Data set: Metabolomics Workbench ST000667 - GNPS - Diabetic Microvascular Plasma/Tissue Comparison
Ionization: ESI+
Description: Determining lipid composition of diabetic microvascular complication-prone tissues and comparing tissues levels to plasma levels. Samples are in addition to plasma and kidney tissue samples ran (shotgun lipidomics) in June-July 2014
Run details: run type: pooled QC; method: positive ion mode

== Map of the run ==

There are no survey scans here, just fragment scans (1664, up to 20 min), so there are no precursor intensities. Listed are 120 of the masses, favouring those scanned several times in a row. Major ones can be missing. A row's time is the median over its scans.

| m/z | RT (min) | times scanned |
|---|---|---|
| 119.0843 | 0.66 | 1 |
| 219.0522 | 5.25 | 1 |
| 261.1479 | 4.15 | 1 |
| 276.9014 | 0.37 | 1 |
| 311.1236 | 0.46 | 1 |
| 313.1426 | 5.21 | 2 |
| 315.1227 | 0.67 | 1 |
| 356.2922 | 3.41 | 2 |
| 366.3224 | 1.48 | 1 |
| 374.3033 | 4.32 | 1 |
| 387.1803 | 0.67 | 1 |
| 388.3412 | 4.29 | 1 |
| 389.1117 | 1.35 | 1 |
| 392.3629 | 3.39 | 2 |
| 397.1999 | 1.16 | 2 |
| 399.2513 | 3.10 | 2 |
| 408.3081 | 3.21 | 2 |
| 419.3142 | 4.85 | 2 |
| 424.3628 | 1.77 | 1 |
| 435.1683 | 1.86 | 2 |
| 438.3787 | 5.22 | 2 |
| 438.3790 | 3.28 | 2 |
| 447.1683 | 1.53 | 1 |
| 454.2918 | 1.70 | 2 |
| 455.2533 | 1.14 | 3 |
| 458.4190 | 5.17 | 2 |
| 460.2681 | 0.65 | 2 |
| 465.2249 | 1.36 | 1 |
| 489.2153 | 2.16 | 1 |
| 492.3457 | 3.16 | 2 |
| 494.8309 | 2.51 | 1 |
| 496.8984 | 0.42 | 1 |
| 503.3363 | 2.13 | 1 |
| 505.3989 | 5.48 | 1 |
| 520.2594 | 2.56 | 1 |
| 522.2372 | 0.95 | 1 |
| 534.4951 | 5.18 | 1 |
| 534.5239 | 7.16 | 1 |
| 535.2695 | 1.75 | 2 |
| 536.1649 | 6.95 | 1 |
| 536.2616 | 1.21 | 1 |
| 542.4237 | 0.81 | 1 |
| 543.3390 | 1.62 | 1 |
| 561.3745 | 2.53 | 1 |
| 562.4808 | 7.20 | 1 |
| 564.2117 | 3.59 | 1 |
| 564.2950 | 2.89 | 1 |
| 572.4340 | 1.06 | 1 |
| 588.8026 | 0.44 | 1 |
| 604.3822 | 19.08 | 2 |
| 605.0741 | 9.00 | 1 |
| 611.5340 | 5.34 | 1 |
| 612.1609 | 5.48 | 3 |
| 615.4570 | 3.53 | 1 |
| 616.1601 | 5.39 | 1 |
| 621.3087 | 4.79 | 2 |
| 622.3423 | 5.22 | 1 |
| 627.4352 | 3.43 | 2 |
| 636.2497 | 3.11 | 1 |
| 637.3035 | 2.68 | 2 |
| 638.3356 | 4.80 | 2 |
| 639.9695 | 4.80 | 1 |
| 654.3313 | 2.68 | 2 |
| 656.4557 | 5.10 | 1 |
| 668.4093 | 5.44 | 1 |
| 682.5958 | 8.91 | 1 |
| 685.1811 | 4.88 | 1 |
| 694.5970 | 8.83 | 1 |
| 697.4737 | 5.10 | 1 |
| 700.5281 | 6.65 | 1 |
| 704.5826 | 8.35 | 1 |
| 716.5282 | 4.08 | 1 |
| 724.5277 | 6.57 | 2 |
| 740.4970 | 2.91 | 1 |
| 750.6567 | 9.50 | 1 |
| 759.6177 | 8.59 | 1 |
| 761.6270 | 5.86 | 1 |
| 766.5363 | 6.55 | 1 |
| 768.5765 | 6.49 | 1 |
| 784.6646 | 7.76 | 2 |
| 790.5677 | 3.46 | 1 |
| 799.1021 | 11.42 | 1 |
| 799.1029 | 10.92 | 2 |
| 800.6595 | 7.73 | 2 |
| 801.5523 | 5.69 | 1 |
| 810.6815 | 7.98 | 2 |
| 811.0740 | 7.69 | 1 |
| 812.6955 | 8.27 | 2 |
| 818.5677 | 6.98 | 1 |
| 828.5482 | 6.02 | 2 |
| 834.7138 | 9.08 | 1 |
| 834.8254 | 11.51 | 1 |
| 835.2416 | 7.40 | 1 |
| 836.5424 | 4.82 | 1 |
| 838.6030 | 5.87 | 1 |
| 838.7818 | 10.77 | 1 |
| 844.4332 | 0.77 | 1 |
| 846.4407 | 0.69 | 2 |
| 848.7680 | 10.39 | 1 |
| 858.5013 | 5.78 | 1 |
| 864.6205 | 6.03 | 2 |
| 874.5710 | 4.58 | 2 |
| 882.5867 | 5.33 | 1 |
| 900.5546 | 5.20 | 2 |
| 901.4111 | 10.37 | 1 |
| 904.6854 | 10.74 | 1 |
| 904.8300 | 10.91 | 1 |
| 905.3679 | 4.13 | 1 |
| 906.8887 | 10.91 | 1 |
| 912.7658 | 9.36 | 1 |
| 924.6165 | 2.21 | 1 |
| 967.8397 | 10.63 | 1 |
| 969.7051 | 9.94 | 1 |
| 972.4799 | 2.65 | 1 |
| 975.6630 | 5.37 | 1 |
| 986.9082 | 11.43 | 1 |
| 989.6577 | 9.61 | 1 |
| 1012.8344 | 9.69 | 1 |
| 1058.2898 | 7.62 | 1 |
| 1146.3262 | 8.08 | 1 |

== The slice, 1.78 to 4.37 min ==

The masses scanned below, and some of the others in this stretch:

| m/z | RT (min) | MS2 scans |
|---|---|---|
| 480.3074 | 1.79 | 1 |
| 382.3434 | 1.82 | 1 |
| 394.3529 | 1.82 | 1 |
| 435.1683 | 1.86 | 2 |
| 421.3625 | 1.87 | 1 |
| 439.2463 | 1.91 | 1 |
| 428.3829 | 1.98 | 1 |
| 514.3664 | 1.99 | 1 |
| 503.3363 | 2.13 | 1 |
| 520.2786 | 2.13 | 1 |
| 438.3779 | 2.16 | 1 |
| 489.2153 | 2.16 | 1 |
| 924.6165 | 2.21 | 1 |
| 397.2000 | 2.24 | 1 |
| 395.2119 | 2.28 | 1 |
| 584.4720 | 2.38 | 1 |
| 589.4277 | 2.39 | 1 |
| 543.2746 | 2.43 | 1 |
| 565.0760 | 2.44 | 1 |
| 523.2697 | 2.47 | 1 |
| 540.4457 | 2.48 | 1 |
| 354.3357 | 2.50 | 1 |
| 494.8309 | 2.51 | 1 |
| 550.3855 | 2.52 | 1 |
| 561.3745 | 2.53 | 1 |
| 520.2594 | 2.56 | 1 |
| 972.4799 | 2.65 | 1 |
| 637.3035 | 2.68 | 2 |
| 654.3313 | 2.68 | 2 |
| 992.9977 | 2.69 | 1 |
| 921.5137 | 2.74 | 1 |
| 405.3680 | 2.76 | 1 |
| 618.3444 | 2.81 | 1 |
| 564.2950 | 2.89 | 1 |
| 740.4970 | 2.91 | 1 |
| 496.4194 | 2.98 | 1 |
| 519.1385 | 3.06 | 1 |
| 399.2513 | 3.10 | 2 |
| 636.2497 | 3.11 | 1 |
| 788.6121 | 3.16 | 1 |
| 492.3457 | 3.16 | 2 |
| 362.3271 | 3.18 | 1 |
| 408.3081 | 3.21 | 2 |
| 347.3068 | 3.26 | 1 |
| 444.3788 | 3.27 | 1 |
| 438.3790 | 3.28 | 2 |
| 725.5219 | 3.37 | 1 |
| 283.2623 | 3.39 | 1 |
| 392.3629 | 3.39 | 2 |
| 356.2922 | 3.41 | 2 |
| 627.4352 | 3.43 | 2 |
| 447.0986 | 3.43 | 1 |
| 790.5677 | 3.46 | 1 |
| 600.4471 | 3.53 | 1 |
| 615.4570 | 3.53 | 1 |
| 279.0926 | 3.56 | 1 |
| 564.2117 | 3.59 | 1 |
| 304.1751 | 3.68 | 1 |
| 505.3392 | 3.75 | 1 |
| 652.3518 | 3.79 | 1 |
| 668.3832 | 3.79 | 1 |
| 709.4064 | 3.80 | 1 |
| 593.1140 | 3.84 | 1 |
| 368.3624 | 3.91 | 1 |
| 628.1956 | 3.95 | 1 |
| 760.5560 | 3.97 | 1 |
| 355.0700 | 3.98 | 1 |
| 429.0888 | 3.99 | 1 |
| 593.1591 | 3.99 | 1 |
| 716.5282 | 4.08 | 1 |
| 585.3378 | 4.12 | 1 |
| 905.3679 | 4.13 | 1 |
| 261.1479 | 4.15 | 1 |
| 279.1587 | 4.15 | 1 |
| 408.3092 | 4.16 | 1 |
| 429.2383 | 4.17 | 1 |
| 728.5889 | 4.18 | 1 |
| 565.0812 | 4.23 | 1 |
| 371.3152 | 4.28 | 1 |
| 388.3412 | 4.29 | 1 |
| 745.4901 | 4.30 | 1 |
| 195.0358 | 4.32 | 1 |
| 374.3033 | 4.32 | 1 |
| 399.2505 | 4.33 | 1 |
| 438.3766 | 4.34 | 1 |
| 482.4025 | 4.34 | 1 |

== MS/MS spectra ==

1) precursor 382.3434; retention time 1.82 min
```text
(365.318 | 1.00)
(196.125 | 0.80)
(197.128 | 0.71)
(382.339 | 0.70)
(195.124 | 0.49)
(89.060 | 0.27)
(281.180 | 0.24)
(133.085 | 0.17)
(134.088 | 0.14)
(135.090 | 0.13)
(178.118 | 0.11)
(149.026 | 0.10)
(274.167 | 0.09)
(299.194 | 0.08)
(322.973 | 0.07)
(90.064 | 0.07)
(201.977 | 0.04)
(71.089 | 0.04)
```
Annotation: Ion formula probably C20H46NO5+. What was isolated is the M+2 isotope of that ion.

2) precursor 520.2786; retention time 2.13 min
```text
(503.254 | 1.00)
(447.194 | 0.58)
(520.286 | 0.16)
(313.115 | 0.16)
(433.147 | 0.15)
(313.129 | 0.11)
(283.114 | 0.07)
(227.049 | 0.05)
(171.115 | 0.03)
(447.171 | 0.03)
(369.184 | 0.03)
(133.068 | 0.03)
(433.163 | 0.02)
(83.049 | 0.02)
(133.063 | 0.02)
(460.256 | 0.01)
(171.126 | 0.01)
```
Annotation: Mass differences fit NH3 to 503.254.

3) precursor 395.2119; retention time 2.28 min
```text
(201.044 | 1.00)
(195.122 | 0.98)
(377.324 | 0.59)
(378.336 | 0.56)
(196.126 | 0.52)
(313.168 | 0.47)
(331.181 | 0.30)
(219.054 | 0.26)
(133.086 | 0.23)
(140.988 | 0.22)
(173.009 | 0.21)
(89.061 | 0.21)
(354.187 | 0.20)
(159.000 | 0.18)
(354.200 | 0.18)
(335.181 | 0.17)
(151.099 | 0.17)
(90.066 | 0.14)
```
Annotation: Small ions: 173.009 C6H5O6+, 89.061 C4H9O2+.

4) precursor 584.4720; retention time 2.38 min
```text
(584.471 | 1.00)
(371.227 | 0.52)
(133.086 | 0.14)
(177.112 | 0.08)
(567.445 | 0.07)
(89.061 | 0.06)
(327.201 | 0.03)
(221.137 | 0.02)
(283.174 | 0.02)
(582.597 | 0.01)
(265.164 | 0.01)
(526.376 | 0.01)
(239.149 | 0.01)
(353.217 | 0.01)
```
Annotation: [M+NH4]+ of C30H62O9; a weak lead is CCCCCCCCCCCCCCOCCOCCOCCOCCOCCOCCOCCOCCO or something close to it. Class: Organooxygen compounds.
Peak formulas, by exact mass: 584.471: precursor | 567.445: C30H63O9+ | 371.227: C16H35O9+ | 327.201: C14H31O8+ | 221.137: C10H21O5+ | 177.112: C8H17O4+ | 133.086: C6H13O3+ | 89.061: C4H9O2+
Structure candidates for C30H62O9 [M+NH4]+, most likely first: 39% CCCCCCCCCCCCCCOCCOCCOCCOCCOCCOCCOCCOCCO | 5% CCCCCCCCCCCCC(C)OCCOCCOCCOCCOCCOCCOCCOCCO (in silico) | 56% none of these

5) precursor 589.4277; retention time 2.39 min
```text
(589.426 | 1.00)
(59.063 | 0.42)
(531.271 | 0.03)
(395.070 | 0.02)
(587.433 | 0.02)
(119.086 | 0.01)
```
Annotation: Elutes with scan 4, and the two masses fit one molecule, C30H62O9, as [M+NH4]+ there and [M+Na]+ here. So this ion is probably C30H62NaO9+.

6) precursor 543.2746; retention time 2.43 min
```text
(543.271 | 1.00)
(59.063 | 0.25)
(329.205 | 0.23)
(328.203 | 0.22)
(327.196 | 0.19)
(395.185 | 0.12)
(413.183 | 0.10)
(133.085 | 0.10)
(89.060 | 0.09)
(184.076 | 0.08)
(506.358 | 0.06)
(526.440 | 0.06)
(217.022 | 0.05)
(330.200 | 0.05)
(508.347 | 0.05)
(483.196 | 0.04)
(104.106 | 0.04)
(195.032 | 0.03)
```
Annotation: Small ions: 89.060 C4H9O2+.

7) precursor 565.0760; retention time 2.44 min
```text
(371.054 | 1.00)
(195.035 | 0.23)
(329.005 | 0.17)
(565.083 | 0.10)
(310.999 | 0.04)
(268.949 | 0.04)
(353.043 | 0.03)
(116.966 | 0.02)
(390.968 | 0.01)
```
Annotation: Candidate ion formulas, none certain: C21H26O14PS+ 0.10.

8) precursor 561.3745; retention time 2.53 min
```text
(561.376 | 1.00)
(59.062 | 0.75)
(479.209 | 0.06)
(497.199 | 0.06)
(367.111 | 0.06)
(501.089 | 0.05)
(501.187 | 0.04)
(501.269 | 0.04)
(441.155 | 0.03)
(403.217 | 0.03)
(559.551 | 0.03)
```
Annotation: Ion formula probably C28H58KO8+. Another ion of the same compound would help confirm this.

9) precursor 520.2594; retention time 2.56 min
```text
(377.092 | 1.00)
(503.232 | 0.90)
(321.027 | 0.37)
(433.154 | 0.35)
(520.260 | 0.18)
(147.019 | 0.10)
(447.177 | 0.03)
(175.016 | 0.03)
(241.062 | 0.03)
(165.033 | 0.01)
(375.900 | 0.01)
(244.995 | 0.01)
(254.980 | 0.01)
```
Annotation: Candidate ion formulas, none certain: C29H38F3NO2P+ 0.14.

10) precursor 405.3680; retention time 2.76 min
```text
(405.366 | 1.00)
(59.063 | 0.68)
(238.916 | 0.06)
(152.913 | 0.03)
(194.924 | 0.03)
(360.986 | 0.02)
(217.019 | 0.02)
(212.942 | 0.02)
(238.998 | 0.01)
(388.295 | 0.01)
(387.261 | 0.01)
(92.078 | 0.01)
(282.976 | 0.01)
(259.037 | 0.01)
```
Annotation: Ion formula C22H49N2O4+; adduct and structure open. Another ion of the same compound would help confirm this.

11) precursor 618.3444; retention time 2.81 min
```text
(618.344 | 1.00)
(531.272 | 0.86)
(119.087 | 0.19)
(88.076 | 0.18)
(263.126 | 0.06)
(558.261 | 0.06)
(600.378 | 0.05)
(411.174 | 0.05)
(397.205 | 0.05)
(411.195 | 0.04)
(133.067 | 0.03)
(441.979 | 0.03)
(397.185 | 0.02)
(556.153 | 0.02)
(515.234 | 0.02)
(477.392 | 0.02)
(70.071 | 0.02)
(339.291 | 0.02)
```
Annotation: Small ions: 119.087 C9H11+, 88.076 C4H10NO+.

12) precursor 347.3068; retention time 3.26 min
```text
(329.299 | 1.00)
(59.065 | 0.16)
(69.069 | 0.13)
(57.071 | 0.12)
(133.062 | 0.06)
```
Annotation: Mass differences fit H2O to 329.299. Small ions: 69.069 C5H9+.

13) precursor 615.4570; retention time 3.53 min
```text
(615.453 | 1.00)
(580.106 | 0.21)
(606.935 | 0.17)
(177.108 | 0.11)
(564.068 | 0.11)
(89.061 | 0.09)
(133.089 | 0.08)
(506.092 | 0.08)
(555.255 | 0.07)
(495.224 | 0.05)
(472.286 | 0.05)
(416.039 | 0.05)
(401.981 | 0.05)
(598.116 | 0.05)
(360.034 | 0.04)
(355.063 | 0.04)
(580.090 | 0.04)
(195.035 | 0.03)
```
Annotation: Small ions: 89.061 C4H9O2+.

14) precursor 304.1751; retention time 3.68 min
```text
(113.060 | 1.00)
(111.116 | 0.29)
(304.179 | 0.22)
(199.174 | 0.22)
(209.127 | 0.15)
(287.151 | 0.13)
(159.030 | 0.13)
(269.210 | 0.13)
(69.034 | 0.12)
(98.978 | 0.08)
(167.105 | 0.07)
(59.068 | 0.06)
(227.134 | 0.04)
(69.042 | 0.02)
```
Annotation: [M+NH4]+ of C14H22O6; a weak lead is C=C(C)C(=O)OCCOCCOCCOC(=O)C(=C)C or something close to it. Class: Carboxylic acids and derivatives.
Peak formulas, by exact mass: 304.179: precursor | 159.030: C6H7O5+ | 113.060: C6H9O2+ | 111.116: C8H15+ | 69.034: C4H5O+
Structure candidates for C14H22O6 [M+NH4]+, most likely first: 45% C=C(C)C(=O)OCCOCCOCCOC(=O)C(=C)C | 55% none of these

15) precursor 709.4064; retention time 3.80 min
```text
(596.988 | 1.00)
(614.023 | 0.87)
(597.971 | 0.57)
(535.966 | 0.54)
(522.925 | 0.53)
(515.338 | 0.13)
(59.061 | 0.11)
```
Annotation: Ion formula probably C41H53N6O5+.

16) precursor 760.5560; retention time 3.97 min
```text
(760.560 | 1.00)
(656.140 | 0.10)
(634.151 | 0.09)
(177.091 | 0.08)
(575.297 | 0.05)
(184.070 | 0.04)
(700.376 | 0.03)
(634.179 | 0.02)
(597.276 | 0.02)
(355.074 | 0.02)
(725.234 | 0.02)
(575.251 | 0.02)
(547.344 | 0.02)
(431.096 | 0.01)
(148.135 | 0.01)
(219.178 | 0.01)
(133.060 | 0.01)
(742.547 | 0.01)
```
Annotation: Mass differences fit H2O to 742.547.

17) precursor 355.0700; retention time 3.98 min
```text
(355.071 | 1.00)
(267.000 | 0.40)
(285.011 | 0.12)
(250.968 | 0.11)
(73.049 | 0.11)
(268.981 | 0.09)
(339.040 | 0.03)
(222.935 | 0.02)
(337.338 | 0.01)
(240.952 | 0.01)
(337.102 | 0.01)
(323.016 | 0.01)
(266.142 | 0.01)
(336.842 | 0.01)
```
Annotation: Reads as siloxane background ion.

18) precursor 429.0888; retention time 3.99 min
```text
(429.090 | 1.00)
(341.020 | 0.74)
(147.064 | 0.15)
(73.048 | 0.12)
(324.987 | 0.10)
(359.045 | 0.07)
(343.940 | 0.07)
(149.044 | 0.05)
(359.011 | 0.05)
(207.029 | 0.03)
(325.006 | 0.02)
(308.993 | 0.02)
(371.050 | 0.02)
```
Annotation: Reads as siloxane background ion.

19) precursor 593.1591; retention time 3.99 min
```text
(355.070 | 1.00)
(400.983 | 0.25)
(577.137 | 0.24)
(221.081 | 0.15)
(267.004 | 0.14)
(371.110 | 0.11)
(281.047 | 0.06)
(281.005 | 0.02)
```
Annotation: Reads as siloxane background ion.

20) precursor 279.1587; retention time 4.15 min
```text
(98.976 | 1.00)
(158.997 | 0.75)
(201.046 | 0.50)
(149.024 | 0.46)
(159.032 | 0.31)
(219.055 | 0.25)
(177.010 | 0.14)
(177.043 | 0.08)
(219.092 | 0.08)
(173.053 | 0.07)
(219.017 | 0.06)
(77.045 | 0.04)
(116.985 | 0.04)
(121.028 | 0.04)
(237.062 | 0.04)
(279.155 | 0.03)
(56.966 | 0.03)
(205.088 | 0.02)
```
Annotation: Reads as calcium adduct ion (CaC10H27N2O4+).

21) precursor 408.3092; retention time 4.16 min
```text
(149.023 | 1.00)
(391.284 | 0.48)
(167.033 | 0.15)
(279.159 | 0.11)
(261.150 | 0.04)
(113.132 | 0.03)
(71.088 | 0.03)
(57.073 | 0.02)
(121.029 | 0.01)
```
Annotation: Likely formula C24H38O4 ([M+NH4]+, ion C24H42NO4+). Class: Benzene and substituted derivatives.
Peak formulas, by exact mass: 391.284: C24H39O4+ | 279.159: C16H23O4+ | 167.033: C8H7O4+ | 149.023: C8H5O3+

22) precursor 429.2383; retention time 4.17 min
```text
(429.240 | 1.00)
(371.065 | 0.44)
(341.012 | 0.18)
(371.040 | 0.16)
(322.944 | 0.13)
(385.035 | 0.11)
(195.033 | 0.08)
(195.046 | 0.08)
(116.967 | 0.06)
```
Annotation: Elutes with scan 21, and the two masses fit one molecule, C24H38O4, as [M+NH4]+ there and [M+K]+ here. The ion is then C24H38KO4+.

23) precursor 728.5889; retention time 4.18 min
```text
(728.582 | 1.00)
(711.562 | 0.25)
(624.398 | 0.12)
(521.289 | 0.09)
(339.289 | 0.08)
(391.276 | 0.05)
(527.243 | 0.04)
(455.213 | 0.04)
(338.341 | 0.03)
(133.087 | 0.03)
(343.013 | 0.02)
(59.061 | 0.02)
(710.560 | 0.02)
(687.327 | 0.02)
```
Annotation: Mass differences fit NH3 to 711.562. Small ions: 59.061 C2H7N2+.

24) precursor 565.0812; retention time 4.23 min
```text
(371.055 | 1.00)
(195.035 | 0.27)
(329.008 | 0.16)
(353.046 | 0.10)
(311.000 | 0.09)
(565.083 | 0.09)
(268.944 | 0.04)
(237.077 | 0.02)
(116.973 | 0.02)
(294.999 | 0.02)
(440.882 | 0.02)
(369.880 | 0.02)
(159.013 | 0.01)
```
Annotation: Candidate ion formulas, none certain: C16H27N2O16P2+ 0.28.

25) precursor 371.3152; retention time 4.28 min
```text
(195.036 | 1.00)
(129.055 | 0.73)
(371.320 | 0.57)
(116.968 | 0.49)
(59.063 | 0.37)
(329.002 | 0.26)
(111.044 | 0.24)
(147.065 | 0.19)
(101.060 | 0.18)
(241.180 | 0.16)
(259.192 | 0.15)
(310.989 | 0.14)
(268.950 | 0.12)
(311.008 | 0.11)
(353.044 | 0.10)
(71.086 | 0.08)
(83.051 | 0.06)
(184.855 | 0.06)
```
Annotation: Ion formula C22H43O4+; adduct and structure open. This scan alone may not settle the call.

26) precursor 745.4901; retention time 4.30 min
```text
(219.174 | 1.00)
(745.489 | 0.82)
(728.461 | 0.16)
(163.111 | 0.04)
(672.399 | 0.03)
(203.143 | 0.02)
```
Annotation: Tentatively CC(C)(C)c1cc(Cn2c(=O)n(Cc3cc(C(C)(C)C)c(O)c(C(C)(C)C)c3)c(=O)n(Cc3cc(C(C)(C)C)c(O)c(C(C)(C)C)c3)c2=O)ccc1O (C44H61N3O6, [M+NH4]+). Class: Benzene and substituted derivatives.
Peak formulas, by exact mass: 745.489: precursor | 728.461: C44H62N3O6+ | 219.174: C15H23O+ | 163.111: C11H15O+
Structure candidates for C44H61N3O6 [M+NH4]+, most likely first: 67% CC(C)(C)c1cc(Cn2c(=O)n(Cc3cc(C(C)(C)C)c(O)c(C(C)(C)C)c3)c(=O)n(Cc3cc(C(C)(C)C)c(O)c(C(C)(C)C)c3)c2=O)ccc1O | 33% none of these

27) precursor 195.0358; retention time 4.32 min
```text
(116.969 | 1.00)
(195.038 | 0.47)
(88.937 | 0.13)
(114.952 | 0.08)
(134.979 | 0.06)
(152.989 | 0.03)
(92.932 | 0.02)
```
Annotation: Reads as inorganic or metal-containing ion.

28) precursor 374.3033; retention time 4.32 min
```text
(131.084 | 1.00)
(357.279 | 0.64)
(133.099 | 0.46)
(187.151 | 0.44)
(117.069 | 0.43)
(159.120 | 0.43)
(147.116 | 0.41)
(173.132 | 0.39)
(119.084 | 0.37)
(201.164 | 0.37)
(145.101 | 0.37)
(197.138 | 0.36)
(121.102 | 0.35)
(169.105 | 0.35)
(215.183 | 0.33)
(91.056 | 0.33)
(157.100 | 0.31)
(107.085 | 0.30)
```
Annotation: Mass differences fit NH3 to 357.279. Small ions: 173.132 C13H17+, 147.116 C11H15+, 145.101 C11H13+, 121.102 C9H13+, 107.085 C8H11+.

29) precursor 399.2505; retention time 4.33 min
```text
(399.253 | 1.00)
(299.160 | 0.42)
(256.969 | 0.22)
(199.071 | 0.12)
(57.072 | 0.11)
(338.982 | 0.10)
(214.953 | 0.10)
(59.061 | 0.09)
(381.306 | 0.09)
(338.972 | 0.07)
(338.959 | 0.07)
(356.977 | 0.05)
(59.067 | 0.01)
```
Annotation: Ion formula C18H40O7P+; adduct and structure open. This scan alone may not settle the call.

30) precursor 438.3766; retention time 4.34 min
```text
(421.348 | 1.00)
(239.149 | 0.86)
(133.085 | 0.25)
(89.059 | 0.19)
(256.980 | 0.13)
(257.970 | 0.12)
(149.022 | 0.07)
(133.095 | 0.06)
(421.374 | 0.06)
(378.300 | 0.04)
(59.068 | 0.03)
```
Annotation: Likely formula C23H48O6 ([M+NH4]+, ion C23H52NO6+). Class: Organooxygen compounds. This scan alone may not settle the call.
Peak formulas, by exact mass: 239.149: C10H23O6+
Structure candidates for C23H48O6 [M+NH4]+, most likely first: 31% 2-[2-[2-[2-(2-tridecoxyethoxy)ethoxy]ethoxy]ethoxy]ethanol, CCCCCCCCCCCCCOCCOCCOCCOCCOCCO | 69% none of these

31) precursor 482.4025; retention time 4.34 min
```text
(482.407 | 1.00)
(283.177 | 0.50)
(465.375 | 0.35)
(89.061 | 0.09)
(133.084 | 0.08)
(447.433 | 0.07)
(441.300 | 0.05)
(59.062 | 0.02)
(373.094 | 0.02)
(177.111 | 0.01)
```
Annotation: Likely formula C25H52O7 ([M+NH4]+, ion C25H56NO7+). This scan alone may not settle the call.
Peak formulas, by exact mass: 482.407: precursor | 283.177: C12H27O7+
Structure candidates for C25H52O7 [M+NH4]+, most likely first: 21% CCCCCCCCCCCCCOCCOCCOCCOCCOCCOCCO | 7% CCCCCCCCCCCC(C)OCCOCCOCCOCCOCCOCCO (in silico) | 72% none of these

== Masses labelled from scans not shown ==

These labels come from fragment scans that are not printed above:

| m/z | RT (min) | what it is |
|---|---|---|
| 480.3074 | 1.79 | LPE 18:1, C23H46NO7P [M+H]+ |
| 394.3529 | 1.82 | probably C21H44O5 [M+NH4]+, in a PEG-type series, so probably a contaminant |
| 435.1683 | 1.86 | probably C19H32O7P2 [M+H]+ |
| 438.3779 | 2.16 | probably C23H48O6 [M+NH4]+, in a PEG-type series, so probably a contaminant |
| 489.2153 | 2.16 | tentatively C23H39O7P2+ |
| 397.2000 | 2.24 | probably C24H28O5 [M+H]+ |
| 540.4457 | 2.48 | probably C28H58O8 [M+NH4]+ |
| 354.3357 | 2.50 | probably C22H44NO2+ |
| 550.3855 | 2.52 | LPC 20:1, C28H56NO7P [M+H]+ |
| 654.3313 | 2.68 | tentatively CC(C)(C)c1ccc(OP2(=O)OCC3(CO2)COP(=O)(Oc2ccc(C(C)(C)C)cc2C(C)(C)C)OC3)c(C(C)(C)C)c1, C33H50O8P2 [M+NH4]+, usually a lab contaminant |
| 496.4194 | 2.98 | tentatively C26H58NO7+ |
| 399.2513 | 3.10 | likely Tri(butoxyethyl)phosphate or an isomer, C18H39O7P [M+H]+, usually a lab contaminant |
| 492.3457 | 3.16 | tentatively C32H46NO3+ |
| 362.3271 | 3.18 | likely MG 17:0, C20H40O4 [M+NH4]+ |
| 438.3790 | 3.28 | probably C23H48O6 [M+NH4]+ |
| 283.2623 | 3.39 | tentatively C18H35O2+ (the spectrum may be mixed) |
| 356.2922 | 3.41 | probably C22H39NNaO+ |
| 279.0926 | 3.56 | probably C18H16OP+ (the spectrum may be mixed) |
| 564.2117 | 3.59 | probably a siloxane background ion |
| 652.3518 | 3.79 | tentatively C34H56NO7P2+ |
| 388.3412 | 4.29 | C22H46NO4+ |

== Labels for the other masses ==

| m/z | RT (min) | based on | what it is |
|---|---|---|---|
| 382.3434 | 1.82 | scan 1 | perhaps an isotope peak of C20H46NO5+ |
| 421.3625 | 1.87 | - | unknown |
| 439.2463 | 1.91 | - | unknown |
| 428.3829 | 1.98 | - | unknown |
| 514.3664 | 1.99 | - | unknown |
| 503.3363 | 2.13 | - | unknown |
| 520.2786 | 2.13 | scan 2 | unknown |
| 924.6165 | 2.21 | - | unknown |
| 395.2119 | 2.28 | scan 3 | unknown |
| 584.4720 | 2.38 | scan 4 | tentatively CCCCCCCCCCCCCCOCCOCCOCCOCCOCCOCCOCCOCCO or an isomer, C30H62O9 [M+NH4]+, usually a lab contaminant |
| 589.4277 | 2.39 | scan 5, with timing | probably [M+Na]+ of the molecule that gives 584.4720 (tentatively CCCCCCCCCCCCCCOCCOCCOCCOCCOCCOCCOCCOCCO or an isomer), usually a lab contaminant |
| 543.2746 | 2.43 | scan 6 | unknown |
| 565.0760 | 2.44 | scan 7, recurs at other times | unknown (perhaps background, or a peak's tail) |
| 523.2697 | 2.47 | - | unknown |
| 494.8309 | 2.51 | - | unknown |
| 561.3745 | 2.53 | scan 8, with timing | probably [M+K]+ of the molecule that gives 540.4457 (C28H58O8) |
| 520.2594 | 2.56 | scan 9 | unknown |
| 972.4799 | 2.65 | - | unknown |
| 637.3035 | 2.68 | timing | probably [M+H]+ of the molecule that gives 654.3313 (C33H50O8P2), usually a lab contaminant |
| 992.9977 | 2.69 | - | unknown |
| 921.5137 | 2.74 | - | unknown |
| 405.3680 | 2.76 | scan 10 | probably C22H49N2O4+ |
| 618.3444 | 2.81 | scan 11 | unknown |
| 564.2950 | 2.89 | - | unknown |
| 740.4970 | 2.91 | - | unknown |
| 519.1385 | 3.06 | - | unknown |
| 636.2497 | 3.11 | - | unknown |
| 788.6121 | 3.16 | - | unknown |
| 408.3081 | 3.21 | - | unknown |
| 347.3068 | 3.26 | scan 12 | unknown |
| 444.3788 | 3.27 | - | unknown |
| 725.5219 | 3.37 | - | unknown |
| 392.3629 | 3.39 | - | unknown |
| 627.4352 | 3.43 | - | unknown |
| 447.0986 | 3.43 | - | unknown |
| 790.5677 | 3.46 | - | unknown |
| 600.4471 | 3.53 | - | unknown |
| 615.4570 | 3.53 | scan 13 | unknown |
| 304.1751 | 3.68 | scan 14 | tentatively C=C(C)C(=O)OCCOCCOCCOC(=O)C(=C)C or an isomer, C14H22O6 [M+NH4]+, usually a lab contaminant |
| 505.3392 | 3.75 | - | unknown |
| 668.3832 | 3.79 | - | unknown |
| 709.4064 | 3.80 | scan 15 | tentatively C41H53N6O5+ |
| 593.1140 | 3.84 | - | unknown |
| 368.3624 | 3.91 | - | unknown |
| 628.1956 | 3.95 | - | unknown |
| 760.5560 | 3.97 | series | likely an ethoxylated polymer, one of a series with steps of C2H4O |
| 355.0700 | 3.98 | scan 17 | probably a siloxane background ion |
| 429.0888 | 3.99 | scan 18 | probably a siloxane background ion |
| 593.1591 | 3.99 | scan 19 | probably a siloxane background ion |
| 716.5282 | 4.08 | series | likely an ethoxylated polymer, one of a series with steps of C2H4O |
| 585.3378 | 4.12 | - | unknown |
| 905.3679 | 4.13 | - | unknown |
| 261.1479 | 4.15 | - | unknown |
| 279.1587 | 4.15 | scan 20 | probably a calcium adduct ion |
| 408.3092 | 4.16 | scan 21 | probably C24H38O4 [M+NH4]+ |
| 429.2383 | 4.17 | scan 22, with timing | probably [M+K]+ of the molecule that gives 408.3092 (C24H38O4) |
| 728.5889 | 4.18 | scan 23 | unknown |
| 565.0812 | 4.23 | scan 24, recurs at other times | unknown (perhaps background, or a peak's tail) |
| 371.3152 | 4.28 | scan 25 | probably C22H43O4+ |
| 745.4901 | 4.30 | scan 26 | tentatively CC(C)(C)c1cc(Cn2c(=O)n(Cc3cc(C(C)(C)C)c(O)c(C(C)(C)C)c3)c(=O)n(Cc3cc(C(C)(C)C)c(O)c(C(C)(C)C)c3)c2=O)ccc1O, C44H61N3O6 [M+NH4]+, usually a lab contaminant |
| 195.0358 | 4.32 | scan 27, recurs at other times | probably an inorganic or metal-containing ion (perhaps background, or a peak's tail) |
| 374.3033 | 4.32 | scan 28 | unknown |
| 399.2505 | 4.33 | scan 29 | probably C18H40O7P+ |
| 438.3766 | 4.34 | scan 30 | probably C23H48O6 [M+NH4]+ |
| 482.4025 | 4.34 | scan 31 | probably C25H52O7 [M+NH4]+ |

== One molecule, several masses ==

- At 2.38 min, 2 masses probably come from one molecule, tentatively CCCCCCCCCCCCCCOCCOCCOCCOCCOCCOCCOCCOCCO or an isomer (C30H62O9), usually a lab contaminant: 584.4720 [M+NH4]+ and 589.4277 [M+Na]+.
- At 2.48 min, 2 masses probably come from one molecule, C28H58O8: 540.4457 [M+NH4]+ and 561.3745 [M+K]+.
- At 2.68 min, 2 masses probably come from one molecule, tentatively CC(C)(C)c1ccc(OP2(=O)OCC3(CO2)COP(=O)(Oc2ccc(C(C)(C)C)cc2C(C)(C)C)OC3)c(C(C)(C)C)c1 (C33H50O8P2), usually a lab contaminant: 654.3313 [M+NH4]+ and 637.3035 [M+H]+.
- At 4.16 min, 2 masses probably come from one molecule, C24H38O4: 408.3092 [M+NH4]+ and 429.2383 [M+K]+.